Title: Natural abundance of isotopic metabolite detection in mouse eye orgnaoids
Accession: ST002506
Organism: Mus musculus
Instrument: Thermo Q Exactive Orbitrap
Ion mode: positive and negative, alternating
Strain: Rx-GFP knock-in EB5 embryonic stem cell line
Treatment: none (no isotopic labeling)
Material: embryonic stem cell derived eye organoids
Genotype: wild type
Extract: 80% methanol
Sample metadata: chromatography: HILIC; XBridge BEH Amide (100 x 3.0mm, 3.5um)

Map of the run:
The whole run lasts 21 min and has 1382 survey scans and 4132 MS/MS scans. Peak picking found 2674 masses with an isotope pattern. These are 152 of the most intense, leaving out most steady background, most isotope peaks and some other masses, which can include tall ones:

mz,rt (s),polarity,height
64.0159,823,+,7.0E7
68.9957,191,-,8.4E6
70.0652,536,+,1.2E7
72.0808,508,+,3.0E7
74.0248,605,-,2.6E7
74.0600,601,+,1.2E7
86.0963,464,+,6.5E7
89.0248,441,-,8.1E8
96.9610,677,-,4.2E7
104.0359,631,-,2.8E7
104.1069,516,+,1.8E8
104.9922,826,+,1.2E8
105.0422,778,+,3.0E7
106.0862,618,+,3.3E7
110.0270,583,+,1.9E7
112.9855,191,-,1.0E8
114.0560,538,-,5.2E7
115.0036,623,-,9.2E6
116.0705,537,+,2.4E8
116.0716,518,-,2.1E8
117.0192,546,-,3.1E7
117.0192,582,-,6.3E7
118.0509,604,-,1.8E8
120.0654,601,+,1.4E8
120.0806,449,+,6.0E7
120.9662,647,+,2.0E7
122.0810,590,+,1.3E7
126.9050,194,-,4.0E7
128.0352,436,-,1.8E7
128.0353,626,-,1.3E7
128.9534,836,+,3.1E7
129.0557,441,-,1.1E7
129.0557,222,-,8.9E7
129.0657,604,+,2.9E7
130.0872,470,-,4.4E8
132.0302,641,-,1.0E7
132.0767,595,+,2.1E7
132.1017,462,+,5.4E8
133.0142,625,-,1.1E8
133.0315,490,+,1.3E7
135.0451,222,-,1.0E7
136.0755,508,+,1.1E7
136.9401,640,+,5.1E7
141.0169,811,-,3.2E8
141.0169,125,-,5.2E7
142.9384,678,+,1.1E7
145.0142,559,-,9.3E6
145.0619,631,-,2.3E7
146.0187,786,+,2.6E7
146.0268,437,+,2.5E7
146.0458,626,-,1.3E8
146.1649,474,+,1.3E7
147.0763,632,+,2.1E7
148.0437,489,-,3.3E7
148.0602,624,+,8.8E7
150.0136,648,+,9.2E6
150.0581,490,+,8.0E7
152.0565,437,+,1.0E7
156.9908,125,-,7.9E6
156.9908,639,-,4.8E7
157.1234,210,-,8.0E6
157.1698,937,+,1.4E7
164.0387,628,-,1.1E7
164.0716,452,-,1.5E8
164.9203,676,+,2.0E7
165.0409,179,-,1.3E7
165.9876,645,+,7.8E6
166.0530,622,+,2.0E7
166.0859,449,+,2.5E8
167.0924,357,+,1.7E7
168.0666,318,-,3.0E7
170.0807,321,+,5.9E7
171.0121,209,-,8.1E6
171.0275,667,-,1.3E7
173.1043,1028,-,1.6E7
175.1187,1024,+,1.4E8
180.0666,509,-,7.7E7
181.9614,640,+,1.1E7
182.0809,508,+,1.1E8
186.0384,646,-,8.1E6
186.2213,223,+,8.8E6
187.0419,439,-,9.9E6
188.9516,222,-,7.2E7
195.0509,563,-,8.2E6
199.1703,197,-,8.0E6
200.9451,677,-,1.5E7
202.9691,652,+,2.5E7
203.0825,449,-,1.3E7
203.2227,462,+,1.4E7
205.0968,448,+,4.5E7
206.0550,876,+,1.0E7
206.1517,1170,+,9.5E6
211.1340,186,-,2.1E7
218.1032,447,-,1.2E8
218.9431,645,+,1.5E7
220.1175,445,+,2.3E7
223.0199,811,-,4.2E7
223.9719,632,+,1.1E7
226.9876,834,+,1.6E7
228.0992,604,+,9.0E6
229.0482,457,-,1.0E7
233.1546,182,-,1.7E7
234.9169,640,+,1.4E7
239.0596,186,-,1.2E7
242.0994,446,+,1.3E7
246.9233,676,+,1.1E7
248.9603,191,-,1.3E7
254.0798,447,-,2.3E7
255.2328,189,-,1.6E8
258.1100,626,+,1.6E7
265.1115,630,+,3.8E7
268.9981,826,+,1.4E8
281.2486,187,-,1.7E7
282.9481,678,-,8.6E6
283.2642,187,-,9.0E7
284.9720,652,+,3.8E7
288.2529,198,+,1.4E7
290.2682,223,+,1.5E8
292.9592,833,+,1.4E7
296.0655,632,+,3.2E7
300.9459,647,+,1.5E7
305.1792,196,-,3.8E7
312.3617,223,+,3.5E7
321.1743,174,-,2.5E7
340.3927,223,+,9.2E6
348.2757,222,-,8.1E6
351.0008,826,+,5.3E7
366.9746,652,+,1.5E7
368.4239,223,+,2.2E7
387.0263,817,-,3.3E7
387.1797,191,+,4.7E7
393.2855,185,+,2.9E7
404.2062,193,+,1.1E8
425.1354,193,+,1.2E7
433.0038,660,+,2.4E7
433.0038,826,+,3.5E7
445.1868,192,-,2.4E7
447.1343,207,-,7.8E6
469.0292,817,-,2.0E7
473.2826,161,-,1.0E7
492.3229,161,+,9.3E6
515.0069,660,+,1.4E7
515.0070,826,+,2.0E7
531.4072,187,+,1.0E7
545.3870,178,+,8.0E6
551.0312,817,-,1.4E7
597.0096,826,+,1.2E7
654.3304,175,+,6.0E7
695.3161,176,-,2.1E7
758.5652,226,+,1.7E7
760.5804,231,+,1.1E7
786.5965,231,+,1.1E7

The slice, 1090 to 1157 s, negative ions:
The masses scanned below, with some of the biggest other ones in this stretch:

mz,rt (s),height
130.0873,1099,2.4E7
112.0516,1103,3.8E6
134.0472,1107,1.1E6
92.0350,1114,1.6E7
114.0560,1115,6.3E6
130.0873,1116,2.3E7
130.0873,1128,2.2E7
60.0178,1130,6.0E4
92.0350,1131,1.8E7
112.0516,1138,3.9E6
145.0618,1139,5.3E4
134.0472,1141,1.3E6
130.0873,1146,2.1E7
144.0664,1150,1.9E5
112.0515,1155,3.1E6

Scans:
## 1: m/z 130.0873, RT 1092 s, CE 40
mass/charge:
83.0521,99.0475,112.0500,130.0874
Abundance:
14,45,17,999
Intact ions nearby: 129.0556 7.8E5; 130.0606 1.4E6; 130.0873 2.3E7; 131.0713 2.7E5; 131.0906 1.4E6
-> The ion is C6H12NO2-.

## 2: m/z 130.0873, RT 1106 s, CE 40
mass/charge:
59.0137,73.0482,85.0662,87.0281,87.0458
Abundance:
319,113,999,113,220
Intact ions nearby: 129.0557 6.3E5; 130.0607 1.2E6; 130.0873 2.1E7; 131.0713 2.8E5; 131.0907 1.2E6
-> Fragment formulas: 87.0458 C4H7O2-, 85.0662 C5H9O-, 59.0137 C2H3O2-. The ion is C6H12NO2-.

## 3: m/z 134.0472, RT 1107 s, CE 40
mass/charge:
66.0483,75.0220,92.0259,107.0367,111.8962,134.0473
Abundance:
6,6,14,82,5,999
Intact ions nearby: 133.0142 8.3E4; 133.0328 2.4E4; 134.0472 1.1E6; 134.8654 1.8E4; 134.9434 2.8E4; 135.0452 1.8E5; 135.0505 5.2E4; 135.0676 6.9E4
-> The ion is C5H4N5-.

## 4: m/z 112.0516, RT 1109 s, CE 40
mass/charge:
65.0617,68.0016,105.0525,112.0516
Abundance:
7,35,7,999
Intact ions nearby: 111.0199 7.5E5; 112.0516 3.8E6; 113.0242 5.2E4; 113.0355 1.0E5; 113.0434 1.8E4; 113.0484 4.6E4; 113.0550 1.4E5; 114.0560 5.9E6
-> C4H6N3O-; most likely C4H7N3O as [M-H]-. No structure assigned.

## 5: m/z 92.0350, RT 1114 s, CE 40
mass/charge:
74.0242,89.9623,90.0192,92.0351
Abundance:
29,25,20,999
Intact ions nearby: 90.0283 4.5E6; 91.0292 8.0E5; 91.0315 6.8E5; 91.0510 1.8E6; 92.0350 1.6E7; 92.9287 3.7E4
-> Losses from the precursor: H2O to 74.0242. Best ion formula, uncertain: C2H6NO3-.

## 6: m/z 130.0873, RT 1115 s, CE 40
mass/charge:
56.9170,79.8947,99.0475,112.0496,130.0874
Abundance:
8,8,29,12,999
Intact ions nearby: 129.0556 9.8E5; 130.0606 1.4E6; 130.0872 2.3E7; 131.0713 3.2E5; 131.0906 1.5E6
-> The ion is C6H12NO2-.

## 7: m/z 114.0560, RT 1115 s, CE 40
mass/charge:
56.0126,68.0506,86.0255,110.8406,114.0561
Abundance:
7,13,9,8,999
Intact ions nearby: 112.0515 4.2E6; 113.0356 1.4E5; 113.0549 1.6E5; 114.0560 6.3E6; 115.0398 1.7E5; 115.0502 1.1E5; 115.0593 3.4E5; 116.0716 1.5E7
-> The ion is C5H8NO2-.

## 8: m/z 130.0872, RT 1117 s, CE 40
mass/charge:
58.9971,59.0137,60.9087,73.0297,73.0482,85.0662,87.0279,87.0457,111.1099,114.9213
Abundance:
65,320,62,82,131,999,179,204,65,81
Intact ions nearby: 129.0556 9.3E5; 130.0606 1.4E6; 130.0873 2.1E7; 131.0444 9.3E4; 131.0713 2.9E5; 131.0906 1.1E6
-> The ion is C6H12NO2-.

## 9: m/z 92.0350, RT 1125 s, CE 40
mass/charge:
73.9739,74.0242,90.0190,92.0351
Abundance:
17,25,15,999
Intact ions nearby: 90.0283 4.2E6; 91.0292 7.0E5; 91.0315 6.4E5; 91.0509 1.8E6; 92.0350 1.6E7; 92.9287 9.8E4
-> Losses from the precursor: H2O to 74.0242. Best ion formula, uncertain: C2H6NO3-.

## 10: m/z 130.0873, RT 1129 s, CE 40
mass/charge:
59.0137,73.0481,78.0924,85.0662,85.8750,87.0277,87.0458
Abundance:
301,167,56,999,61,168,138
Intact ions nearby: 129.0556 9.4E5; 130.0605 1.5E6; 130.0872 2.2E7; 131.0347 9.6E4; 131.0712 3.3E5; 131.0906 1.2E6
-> Fragment formulas: 87.0458 C4H7O2-, 85.0662 C5H9O-, 59.0137 C2H3O2-. The ion is C6H12NO2-.

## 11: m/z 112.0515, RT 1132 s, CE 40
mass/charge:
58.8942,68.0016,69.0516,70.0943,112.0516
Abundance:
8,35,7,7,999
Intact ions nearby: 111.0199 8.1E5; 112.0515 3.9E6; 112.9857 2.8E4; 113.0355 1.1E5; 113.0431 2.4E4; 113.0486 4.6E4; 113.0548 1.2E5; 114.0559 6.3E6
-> C4H6N3O-; most likely C4H7N3O as [M-H]-. No structure assigned.

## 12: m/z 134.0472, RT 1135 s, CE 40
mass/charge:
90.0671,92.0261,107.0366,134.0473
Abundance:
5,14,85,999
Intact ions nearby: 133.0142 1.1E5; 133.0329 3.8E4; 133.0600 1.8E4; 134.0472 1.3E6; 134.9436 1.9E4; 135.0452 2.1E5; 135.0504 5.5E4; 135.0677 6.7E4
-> Fragment formulas: 107.0366 C4H3N4-, 92.0261 C4H2N3-. The ion is C5H4N5-.

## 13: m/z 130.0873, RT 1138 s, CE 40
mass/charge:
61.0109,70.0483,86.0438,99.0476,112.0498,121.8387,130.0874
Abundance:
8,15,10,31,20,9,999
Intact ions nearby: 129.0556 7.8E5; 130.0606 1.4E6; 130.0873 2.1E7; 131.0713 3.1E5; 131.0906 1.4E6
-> The ion is C6H12NO2-.

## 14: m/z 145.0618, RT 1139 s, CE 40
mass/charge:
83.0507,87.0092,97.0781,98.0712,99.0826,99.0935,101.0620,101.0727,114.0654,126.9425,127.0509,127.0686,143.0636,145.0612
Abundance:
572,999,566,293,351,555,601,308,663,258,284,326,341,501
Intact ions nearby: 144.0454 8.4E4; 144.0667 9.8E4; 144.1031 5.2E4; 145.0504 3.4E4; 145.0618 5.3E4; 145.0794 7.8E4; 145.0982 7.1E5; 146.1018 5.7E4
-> Losses from the precursor: CO2 to 101.0727. C5H9N2O3-; most likely C5H10N2O3 as [M-H]-. No structure assigned. The spectrum may be mixed.

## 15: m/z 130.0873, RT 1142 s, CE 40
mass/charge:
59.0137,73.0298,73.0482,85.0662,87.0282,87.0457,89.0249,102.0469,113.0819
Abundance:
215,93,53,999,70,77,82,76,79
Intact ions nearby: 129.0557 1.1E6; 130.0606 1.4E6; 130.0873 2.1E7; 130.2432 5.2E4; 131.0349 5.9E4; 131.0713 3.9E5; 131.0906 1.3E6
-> Fragments: 85.0662 C5H9O-, 59.0137 C2H3O2-. The ion is C6H12NO2-.

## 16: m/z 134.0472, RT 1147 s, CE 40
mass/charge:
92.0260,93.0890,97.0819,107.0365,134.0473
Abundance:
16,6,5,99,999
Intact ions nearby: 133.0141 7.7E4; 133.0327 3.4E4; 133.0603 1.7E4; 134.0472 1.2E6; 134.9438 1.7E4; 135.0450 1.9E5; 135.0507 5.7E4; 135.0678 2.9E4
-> The ion is C5H4N5-.

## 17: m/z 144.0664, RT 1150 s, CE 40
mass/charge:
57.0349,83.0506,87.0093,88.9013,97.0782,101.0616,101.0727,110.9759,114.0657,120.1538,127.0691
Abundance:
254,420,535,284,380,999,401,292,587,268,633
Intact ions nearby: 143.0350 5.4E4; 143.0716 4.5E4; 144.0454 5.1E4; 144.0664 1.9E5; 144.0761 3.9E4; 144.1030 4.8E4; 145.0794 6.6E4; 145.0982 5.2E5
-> Losses from the precursor: HNCO to 101.0616. Assigned product ions: 101.0616 C5H9O2-, 87.0093 C3H3O3-. Best ion formula, uncertain: C6H10NO3-. Much of the strong signal is not assigned to this ion.

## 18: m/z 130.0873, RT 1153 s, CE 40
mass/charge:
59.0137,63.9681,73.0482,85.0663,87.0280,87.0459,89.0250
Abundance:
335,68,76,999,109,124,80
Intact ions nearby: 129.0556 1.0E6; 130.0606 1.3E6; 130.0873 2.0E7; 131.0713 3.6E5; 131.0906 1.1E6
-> Fragment formulas: 87.0459 C4H7O2-, 85.0663 C5H9O-, 59.0137 C2H3O2-. The ion is C6H12NO2-.

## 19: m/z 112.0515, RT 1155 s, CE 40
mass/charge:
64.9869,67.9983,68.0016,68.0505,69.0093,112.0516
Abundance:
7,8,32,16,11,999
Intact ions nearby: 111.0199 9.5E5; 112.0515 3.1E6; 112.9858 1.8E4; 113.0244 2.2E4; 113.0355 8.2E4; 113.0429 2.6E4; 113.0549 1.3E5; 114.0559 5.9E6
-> C4H6N3O-; most likely C4H7N3O as [M-H]-. No structure assigned.

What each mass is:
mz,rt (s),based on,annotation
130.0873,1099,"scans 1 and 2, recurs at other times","probably C6H12NO2- (perhaps background, or a peak's tail)"
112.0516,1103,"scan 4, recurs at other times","probably C4H7N3O [M-H]- (perhaps background, or a peak's tail)"
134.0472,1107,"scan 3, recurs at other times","C5H4N5- (perhaps background, or a peak's tail)"
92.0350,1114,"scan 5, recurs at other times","tentatively C2H6NO3- (perhaps background, or a peak's tail)"
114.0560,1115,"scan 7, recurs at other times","C5H8NO2- (perhaps background, or a peak's tail)"
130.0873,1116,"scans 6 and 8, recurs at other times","probably C6H12NO2- (perhaps background, or a peak's tail)"
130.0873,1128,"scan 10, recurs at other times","C6H12NO2- (perhaps background, or a peak's tail)"
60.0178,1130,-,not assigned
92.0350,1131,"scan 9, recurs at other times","tentatively C2H6NO3- (perhaps background, or a peak's tail)"
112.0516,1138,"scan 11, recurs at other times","probably C4H7N3O [M-H]- (perhaps background, or a peak's tail)"
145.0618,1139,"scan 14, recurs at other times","probably C5H10N2O3 [M-H]- (the spectrum may be mixed) (perhaps background, or a peak's tail)"
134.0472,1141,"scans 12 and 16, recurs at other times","C5H4N5- (perhaps background, or a peak's tail)"
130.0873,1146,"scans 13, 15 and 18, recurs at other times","probably C6H12NO2- (perhaps background, or a peak's tail)"
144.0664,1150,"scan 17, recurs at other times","tentatively C6H10NO3- (the spectrum may be mixed) (perhaps background, or a peak's tail)"
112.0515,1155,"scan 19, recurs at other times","probably C4H7N3O [M-H]- (perhaps background, or a peak's tail)"